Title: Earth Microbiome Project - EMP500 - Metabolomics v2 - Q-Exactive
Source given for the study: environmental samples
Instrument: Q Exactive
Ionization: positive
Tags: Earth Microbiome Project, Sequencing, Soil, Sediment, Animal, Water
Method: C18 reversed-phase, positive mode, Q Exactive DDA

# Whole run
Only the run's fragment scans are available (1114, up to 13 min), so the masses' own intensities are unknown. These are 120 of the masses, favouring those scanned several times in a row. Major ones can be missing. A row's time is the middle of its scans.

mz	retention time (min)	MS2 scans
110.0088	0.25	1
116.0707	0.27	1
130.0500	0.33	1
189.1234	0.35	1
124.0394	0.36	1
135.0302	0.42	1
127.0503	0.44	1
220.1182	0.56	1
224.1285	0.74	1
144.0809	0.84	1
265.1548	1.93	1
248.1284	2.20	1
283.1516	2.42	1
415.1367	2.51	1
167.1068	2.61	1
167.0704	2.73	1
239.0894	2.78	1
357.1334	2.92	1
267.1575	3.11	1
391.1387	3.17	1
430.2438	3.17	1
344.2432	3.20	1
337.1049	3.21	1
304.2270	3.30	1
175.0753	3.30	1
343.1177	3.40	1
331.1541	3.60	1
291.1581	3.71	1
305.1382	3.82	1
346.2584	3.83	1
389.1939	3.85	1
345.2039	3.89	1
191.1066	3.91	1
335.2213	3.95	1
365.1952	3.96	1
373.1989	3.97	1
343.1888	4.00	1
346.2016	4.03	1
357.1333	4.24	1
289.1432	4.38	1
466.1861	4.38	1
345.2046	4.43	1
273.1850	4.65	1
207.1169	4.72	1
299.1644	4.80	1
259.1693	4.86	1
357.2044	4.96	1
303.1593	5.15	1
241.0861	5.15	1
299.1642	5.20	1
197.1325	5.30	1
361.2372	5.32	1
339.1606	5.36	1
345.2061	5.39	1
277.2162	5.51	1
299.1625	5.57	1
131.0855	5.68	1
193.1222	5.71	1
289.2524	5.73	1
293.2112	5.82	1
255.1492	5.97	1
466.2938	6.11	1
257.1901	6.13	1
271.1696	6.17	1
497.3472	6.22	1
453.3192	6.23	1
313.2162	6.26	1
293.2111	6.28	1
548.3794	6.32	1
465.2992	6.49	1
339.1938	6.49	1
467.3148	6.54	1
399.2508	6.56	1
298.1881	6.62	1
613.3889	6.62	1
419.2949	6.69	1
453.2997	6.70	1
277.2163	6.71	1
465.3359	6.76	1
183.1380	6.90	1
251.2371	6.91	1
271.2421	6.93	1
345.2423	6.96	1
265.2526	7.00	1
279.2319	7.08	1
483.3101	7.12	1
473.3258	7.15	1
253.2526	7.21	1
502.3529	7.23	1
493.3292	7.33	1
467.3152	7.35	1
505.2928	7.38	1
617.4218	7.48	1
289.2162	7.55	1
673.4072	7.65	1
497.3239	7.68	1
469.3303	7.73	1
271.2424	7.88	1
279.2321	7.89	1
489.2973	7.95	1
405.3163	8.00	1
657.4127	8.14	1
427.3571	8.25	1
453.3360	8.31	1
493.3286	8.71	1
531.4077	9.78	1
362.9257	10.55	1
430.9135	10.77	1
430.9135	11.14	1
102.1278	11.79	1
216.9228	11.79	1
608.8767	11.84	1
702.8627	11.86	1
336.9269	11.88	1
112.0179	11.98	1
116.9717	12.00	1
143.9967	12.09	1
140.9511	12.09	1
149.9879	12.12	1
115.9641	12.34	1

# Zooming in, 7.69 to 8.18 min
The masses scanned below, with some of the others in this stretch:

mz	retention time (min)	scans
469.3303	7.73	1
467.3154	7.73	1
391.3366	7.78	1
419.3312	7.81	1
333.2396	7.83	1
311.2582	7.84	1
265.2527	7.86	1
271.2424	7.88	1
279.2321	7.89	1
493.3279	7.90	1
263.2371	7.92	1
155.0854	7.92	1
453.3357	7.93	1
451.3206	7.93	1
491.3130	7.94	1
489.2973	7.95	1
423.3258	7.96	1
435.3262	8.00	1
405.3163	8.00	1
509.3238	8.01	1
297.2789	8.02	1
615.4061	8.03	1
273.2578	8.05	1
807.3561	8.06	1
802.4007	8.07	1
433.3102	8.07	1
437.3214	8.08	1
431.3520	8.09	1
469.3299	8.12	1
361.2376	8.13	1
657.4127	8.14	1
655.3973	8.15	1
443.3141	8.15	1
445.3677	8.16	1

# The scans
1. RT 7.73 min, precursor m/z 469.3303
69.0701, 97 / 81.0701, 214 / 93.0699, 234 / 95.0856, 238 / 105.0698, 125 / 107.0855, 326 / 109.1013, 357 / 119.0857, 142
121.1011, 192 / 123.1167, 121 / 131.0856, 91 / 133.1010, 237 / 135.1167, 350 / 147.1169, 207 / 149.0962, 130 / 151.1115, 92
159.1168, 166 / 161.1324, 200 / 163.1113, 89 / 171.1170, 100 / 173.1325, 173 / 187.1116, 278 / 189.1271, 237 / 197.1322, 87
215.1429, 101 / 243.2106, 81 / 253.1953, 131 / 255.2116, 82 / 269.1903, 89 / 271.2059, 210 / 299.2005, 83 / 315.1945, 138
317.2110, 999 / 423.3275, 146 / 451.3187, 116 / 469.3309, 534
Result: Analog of enoxolone (CC1(C(=O)O)CCC2(C)CCC3(C)C(=CC(=O)C4C5(C)CCC(O)C(C)(C)C5CCC43C)C2C1); mass difference -2.0157, -H2. Likely C30H44O4, observed as [M+H]+. The link is tentative.
Peak formulas, by exact mass:
  m/z 69.0701 C5H9+
  m/z 81.0701 C6H9+
  m/z 93.0699 C7H9+
  m/z 95.0856 C7H11+
  m/z 105.0698 C8H9+
  m/z 107.0855 C8H11+
  m/z 109.1013 C8H13+
  m/z 119.0857 C9H11+
  m/z 123.1167 C9H15+
  m/z 149.0962 C10H13O+
  m/z 161.1324 C12H17+
  m/z 197.1322 C15H17+
  m/z 215.1429 C15H19O+
  m/z 269.1903 C19H25O+
  m/z 271.2059 C19H27O+
  m/z 317.2110 C20H29O3+
  m/z 469.3309 C30H45O4+ precursor

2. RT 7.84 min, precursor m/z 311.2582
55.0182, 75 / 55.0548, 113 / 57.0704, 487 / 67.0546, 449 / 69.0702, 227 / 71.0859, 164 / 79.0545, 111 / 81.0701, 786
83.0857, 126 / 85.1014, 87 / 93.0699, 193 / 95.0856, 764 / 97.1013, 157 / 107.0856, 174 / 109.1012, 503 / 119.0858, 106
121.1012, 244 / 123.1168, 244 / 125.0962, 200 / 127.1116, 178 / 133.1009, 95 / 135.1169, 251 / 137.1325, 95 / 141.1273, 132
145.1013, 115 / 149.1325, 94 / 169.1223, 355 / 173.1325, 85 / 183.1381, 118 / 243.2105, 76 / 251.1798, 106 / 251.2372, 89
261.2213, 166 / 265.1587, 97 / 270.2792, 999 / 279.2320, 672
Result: Ion formula C19H35O3+; adduct and structure open.
Peak formulas, by exact mass:
  m/z 55.0182 C3H3O+
  m/z 55.0548 C4H7+
  m/z 57.0704 C4H9+
  m/z 67.0546 C5H7+
  m/z 69.0702 C5H9+
  m/z 71.0859 C5H11+
  m/z 79.0545 C6H7+
  m/z 81.0701 C6H9+
  m/z 83.0857 C6H11+
  m/z 85.1014 C6H13+
  m/z 93.0699 C7H9+
  m/z 95.0856 C7H11+
  m/z 97.1013 C7H13+
  m/z 107.0856 C8H11+
  m/z 109.1012 C8H13+
  m/z 119.0858 C9H11+
  m/z 123.1168 C9H15+
  m/z 125.0962 C8H13O+
  m/z 127.1116 C8H15O+
  m/z 137.1325 C10H17+
  m/z 141.1273 C9H17O+
  m/z 149.1325 C11H17+
  m/z 169.1223 C10H17O2+
  m/z 183.1381 C11H19O2+
  m/z 243.2105 C18H27+
  m/z 251.2372 C17H31O+
  m/z 261.2213 C18H29O+
  m/z 279.2320 C18H31O2+

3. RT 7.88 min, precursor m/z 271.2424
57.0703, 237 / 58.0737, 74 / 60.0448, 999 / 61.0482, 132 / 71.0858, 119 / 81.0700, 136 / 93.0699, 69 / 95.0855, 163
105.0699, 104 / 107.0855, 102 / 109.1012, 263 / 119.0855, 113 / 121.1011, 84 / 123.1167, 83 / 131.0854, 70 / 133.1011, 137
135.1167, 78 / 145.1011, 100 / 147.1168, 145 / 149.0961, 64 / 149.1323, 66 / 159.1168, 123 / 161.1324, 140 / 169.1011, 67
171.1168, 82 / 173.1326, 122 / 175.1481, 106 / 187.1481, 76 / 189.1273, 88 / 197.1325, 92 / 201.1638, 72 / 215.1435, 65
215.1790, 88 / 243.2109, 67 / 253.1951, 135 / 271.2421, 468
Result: Ion formula probably C20H31+.
Peak formulas, by exact mass:
  m/z 57.0703 C4H9+
  m/z 71.0858 C5H11+
  m/z 81.0700 C6H9+
  m/z 93.0699 C7H9+
  m/z 95.0855 C7H11+
  m/z 105.0699 C8H9+
  m/z 107.0855 C8H11+
  m/z 109.1012 C8H13+
  m/z 119.0855 C9H11+
  m/z 123.1167 C9H15+
  m/z 149.1323 C11H17+
  m/z 161.1324 C12H17+
  m/z 175.1481 C13H19+
  m/z 187.1481 C14H19+
  m/z 201.1638 C15H21+
  m/z 215.1790 C16H23+
  m/z 243.2109 C18H27+
  m/z 271.2421 C20H31+ precursor

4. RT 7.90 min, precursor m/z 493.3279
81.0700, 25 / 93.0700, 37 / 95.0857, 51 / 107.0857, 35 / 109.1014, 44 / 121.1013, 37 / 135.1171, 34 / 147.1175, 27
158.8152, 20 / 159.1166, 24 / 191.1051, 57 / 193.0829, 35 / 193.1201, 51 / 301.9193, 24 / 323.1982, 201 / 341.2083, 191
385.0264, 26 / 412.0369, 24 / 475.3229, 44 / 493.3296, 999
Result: By mass alone: 109.1014 C8H13+, 107.0857 C8H11+, 95.0857 C7H11+, 93.0700 C7H9+, 81.0700 C6H9+. No formula scored well. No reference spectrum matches.

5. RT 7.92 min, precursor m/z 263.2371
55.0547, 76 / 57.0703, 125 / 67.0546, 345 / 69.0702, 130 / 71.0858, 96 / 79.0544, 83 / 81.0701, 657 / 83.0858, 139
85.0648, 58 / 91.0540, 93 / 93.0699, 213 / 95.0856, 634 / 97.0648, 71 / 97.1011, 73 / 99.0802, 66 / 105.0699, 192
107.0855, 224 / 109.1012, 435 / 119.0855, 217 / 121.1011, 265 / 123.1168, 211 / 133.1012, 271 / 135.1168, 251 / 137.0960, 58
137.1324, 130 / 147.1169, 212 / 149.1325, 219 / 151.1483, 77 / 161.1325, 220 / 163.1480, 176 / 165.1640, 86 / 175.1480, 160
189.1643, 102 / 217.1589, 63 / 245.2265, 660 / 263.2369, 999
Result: Ion formula C18H31O+; adduct and structure open. Likely class: Fatty Acyls.
Peak formulas, by exact mass:
  m/z 55.0547 C4H7+
  m/z 57.0703 C4H9+
  m/z 67.0546 C5H7+
  m/z 69.0702 C5H9+
  m/z 71.0858 C5H11+
  m/z 79.0544 C6H7+
  m/z 81.0701 C6H9+
  m/z 83.0858 C6H11+
  m/z 85.0648 C5H9O+
  m/z 91.0540 C7H7+
  m/z 93.0699 C7H9+
  m/z 95.0856 C7H11+
  m/z 97.0648 C6H9O+
  m/z 97.1011 C7H13+
  m/z 99.0802 C6H11O+
  m/z 105.0699 C8H9+
  m/z 107.0855 C8H11+
  m/z 109.1012 C8H13+
  m/z 119.0855 C9H11+
  m/z 123.1168 C9H15+
  m/z 137.0960 C9H13O+
  m/z 137.1324 C10H17+
  m/z 149.1325 C11H17+
  m/z 151.1483 C11H19+
  m/z 161.1325 C12H17+
  m/z 163.1480 C12H19+
  m/z 165.1640 C12H21+
  m/z 175.1480 C13H19+
  m/z 189.1643 C14H21+
  m/z 245.2265 C18H29+
  m/z 263.2369 C18H31O+ precursor

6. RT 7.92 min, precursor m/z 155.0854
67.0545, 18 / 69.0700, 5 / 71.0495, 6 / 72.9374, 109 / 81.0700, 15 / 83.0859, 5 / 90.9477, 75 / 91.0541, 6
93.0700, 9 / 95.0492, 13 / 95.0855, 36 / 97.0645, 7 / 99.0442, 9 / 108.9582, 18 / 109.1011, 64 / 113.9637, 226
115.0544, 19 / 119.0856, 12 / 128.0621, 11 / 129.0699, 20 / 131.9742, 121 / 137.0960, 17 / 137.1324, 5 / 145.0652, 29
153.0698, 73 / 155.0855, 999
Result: Ion formula probably C12H11+. Possibly formed in the source.

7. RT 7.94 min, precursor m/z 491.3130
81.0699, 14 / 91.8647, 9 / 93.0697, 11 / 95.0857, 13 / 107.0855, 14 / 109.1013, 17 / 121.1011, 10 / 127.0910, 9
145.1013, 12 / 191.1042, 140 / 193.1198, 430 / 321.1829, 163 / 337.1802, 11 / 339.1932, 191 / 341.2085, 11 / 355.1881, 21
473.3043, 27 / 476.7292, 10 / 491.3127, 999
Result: Ion formula probably C30H44NaO4+.
Peak formulas, by exact mass:
  m/z 191.1042 C10H16NaO2+
  m/z 193.1198 C10H18NaO2+
  m/z 321.1829 C20H26NaO2+
  m/z 339.1932 C20H28NaO3+
  m/z 355.1881 C20H28NaO4+
  m/z 491.3127 C30H44NaO4+ precursor

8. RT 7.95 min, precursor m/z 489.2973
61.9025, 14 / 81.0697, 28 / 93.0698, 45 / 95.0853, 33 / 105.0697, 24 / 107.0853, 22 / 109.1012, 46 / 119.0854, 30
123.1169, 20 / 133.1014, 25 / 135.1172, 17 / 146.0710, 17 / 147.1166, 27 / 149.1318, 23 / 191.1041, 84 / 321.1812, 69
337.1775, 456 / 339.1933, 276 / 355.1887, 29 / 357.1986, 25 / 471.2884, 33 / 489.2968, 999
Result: By mass alone: 119.0854 C9H11+, 109.1012 C8H13+, 105.0697 C8H9+, 95.0853 C7H11+, 93.0698 C7H9+, 81.0697 C6H9+. Formula candidates: C30H42NaO4+, score 0.12. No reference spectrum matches.

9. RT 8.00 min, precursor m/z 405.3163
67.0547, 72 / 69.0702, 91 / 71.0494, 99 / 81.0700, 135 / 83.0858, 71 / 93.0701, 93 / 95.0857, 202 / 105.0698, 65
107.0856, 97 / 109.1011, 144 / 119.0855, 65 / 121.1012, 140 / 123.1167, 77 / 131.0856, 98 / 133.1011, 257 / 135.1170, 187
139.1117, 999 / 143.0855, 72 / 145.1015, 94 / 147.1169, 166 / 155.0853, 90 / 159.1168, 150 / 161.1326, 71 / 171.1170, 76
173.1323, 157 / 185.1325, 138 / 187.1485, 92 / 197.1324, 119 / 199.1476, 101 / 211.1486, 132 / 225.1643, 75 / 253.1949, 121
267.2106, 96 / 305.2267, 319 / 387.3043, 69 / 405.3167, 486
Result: Ion formula probably C29H41O+. Another ion of the same compound would help confirm this.
Peak formulas, by exact mass:
  m/z 67.0547 C5H7+
  m/z 69.0702 C5H9+
  m/z 71.0494 C4H7O+
  m/z 81.0700 C6H9+
  m/z 83.0858 C6H11+
  m/z 93.0701 C7H9+
  m/z 95.0857 C7H11+
  m/z 105.0698 C8H9+
  m/z 107.0856 C8H11+
  m/z 109.1011 C8H13+
  m/z 119.0855 C9H11+
  m/z 123.1167 C9H15+
  m/z 139.1117 C9H15O+
  m/z 143.0855 C11H11+
  m/z 155.0853 C12H11+
  m/z 161.1326 C12H17+
  m/z 185.1325 C14H17+
  m/z 187.1485 C14H19+
  m/z 197.1324 C15H17+
  m/z 199.1476 C15H19+
  m/z 211.1486 C16H19+
  m/z 225.1643 C17H21+
  m/z 253.1949 C19H25+
  m/z 267.2106 C20H27+
  m/z 305.2267 C23H29+
  m/z 387.3043 C29H39+
  m/z 405.3167 C29H41O+ precursor

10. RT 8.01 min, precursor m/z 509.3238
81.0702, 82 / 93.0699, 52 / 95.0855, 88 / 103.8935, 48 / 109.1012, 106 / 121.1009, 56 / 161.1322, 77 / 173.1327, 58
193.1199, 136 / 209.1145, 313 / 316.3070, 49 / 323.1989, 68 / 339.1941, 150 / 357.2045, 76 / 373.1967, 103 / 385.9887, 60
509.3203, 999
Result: By mass alone: 161.1322 C12H17+, 109.1012 C8H13+, 95.0855 C7H11+, 93.0699 C7H9+, 81.0702 C6H9+. Formula candidates: C30H46NaO5+, score 0.12. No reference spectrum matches.

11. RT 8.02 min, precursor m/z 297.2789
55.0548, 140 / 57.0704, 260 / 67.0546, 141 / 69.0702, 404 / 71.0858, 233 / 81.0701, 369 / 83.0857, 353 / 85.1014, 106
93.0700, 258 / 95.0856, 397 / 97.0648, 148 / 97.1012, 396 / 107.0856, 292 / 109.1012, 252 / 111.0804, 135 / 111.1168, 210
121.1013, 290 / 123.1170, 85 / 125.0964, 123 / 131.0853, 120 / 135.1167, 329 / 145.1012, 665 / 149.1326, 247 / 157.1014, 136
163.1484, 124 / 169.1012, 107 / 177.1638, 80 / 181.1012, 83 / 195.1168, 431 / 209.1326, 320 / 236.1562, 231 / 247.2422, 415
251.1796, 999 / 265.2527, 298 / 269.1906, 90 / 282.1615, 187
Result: Ion formula probably C19H37O2+.
Peak formulas, by exact mass:
  m/z 55.0548 C4H7+
  m/z 57.0704 C4H9+
  m/z 67.0546 C5H7+
  m/z 69.0702 C5H9+
  m/z 71.0858 C5H11+
  m/z 81.0701 C6H9+
  m/z 83.0857 C6H11+
  m/z 85.1014 C6H13+
  m/z 93.0700 C7H9+
  m/z 95.0856 C7H11+
  m/z 97.0648 C6H9O+
  m/z 97.1012 C7H13+
  m/z 107.0856 C8H11+
  m/z 109.1012 C8H13+
  m/z 111.0804 C7H11O+
  m/z 111.1168 C8H15+
  m/z 123.1170 C9H15+
  m/z 125.0964 C8H13O+
  m/z 149.1326 C11H17+
  m/z 163.1484 C12H19+
  m/z 247.2422 C18H31+
  m/z 265.2527 C18H33O+

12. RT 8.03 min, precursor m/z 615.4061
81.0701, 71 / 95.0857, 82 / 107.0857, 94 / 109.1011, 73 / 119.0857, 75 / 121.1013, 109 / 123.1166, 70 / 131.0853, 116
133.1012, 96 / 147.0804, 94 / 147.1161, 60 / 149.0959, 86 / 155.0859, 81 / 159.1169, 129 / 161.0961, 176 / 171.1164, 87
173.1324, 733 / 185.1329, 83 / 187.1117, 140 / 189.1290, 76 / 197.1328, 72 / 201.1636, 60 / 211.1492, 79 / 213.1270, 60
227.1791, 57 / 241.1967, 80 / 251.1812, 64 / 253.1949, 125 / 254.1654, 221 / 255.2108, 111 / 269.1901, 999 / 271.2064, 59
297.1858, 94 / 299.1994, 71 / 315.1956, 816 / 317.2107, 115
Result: By mass alone: 155.0859 C12H11+, 149.0959 C10H13O+, 123.1166 C9H15+, 119.0857 C9H11+, 109.1011 C8H13+, 107.0857 C8H11+, 95.0857 C7H11+, 81.0701 C6H9+. Formula candidates: C40H55O5+, score 0.19. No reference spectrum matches.

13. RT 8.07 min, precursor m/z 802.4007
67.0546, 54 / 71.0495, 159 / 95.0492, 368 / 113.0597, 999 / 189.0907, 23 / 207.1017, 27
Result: By mass alone: 113.0597 C6H9O2+, 95.0492 C6H7O+, 71.0495 C4H7O+, 67.0546 C5H7+. No formula scored well. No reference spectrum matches.

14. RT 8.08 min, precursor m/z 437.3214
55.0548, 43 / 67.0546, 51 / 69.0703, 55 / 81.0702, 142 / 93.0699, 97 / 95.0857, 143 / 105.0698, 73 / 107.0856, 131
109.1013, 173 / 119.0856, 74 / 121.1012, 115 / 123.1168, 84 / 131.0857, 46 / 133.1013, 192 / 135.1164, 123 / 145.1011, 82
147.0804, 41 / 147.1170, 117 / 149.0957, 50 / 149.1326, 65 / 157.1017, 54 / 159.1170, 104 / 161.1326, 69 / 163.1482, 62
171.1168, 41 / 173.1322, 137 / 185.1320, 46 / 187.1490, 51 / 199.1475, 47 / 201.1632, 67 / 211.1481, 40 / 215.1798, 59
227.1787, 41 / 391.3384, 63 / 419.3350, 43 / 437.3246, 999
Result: By mass alone: 163.1482 C12H19+, 161.1326 C12H17+, 149.1326 C11H17+, 149.0957 C10H13O+, 123.1168 C9H15+, 119.0856 C9H11+, 109.1013 C8H13+, 107.0856 C8H11+, 105.0698 C8H9+, 95.0857 C7H11+, 93.0699 C7H9+, 81.0702 C6H9+, 69.0703 C5H9+, 67.0546 C5H7+. Formula candidates: C33H41+, score 0.13. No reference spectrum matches.

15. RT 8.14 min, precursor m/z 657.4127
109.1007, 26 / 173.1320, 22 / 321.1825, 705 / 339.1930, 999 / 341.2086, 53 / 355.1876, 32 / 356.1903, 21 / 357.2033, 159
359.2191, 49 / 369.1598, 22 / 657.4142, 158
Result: Ion C40H58NaO6+, likely [M+Na]+ of C40H58O6; structure open.
Ranked candidates for C40H58O6 [M+Na]+:
  CC1=CC2OC(OOC3OC4C=C(C)CCC=C(C)CCC5OC5(C)CCC4=C3C)C(C)=C2CCC2(C)OC2CCC(C)=CCC1: 0.08
  C=C1CCC2C(C)(C)CCCC2(C)C1CC=C(C=O)CC(=O)OC1OC(=O)C(=CCC2C(=C)CCC3C(C)(C)CCCC23C)C1O: 0.03
  none of these: 0.89
Peak formulas, by exact mass:
  m/z 321.1825 C20H26NaO2+
  m/z 339.1930 C20H28NaO3+
  m/z 341.2086 C20H30NaO3+
  m/z 357.2033 C20H30NaO4+
  m/z 359.2191 C20H32NaO4+
  m/z 657.4142 C40H58NaO6+ precursor

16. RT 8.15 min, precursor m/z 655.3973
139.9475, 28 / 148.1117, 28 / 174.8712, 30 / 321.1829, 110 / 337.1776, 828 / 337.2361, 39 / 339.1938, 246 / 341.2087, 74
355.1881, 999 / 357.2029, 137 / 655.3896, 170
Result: Ion C40H56NaO6+, likely [M+Na]+ of C40H56O6; structure open.
Ranked candidates for C40H56O6 [M+Na]+:
  Persianone, CC1=C(CCc2ccoc2)C2(C)CCCC(C)(C)C2C(=O)C1OC1C(=O)C2C(C)(C)CCCC2(C)C(O)(CCc2ccoc2)C1C: 0.14
  CC(C)c1cc2c(c3c1OC1C4=C(CC5(O)CCCC(C)(C)C5CC4)C(=O)C(=O)C1(C(C)C)O3)CC1(O)CCCC(C)(C)C1CC2: 0.13
  CC(C)c1cc2c(c3c1OC1(C(C)C)C(=O)C(=O)C4=C(CCC5C(C)(C)CCCC5(O)C4)C1O3)CC1(O)CCCC(C)(C)C1CC2: 0.06
  C=C1CCC2C(C)(C)C=CCC2(C)C1CC=C1C(=O)OC(OC(=O)CC(C=O)=CCC2C(=C)CCC3C(C)(C)CCCC23C)C1O (in silico): 0.03
  none of these: 0.64
Peak formulas, by exact mass:
  m/z 321.1829 C20H26NaO2+
  m/z 337.1776 C20H26NaO3+
  m/z 339.1938 C20H28NaO3+
  m/z 341.2087 C20H30NaO3+
  m/z 355.1881 C20H28NaO4+
  m/z 357.2029 C20H30NaO4+
  m/z 655.3896 C40H56NaO6+ precursor

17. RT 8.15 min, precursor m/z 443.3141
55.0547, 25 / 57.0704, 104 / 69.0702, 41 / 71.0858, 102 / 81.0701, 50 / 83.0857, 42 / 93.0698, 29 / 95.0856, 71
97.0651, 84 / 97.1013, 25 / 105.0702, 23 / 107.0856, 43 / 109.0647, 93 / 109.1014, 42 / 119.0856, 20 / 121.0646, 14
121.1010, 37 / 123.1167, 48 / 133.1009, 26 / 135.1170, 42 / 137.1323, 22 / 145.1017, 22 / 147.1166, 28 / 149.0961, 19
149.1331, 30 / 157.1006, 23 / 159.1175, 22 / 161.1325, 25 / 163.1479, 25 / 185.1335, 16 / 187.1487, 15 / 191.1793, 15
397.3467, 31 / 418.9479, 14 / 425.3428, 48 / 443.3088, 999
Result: By mass alone: 163.1479 C12H19+, 161.1325 C12H17+, 149.0961 C10H13O+, 137.1323 C10H17+, 123.1167 C9H15+, 121.0646 C8H9O+, 119.0856 C9H11+, 109.1014 C8H13+, 109.0647 C7H9O+, 107.0856 C8H11+, 105.0702 C8H9+, 97.1013 C7H13+, 97.0651 C6H9O+, 95.0856 C7H11+, 93.0698 C7H9+, 83.0857 C6H11+, 81.0701 C6H9+, 71.0858 C5H11+, 69.0702 C5H9+, 55.0547 C4H7+. No formula scored well. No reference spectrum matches.

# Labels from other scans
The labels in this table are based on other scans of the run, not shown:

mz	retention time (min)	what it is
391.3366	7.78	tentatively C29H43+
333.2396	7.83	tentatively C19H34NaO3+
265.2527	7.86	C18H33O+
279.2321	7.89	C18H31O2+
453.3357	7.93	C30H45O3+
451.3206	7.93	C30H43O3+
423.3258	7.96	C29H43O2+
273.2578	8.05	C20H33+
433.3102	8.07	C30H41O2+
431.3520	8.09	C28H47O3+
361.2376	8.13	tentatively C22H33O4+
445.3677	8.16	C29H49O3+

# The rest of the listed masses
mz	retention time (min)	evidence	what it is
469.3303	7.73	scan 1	probably C30H44O4 [M+H]+
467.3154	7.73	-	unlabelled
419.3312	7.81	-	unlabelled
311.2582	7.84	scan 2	C19H35O3+
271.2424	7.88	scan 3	tentatively C20H31+
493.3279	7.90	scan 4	unlabelled
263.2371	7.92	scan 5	C18H31O+
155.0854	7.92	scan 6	tentatively C12H11+
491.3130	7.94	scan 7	tentatively C30H44NaO4+
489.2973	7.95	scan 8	unlabelled
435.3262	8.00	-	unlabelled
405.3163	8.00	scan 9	tentatively C29H41O+
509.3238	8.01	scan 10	unlabelled
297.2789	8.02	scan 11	tentatively C19H37O2+
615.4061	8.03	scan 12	unlabelled
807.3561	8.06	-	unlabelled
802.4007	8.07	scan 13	unlabelled
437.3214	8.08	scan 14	unlabelled
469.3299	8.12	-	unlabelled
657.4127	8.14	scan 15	probably C40H58O6 [M+Na]+
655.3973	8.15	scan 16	probably C40H56O6 [M+Na]+
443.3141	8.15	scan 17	unlabelled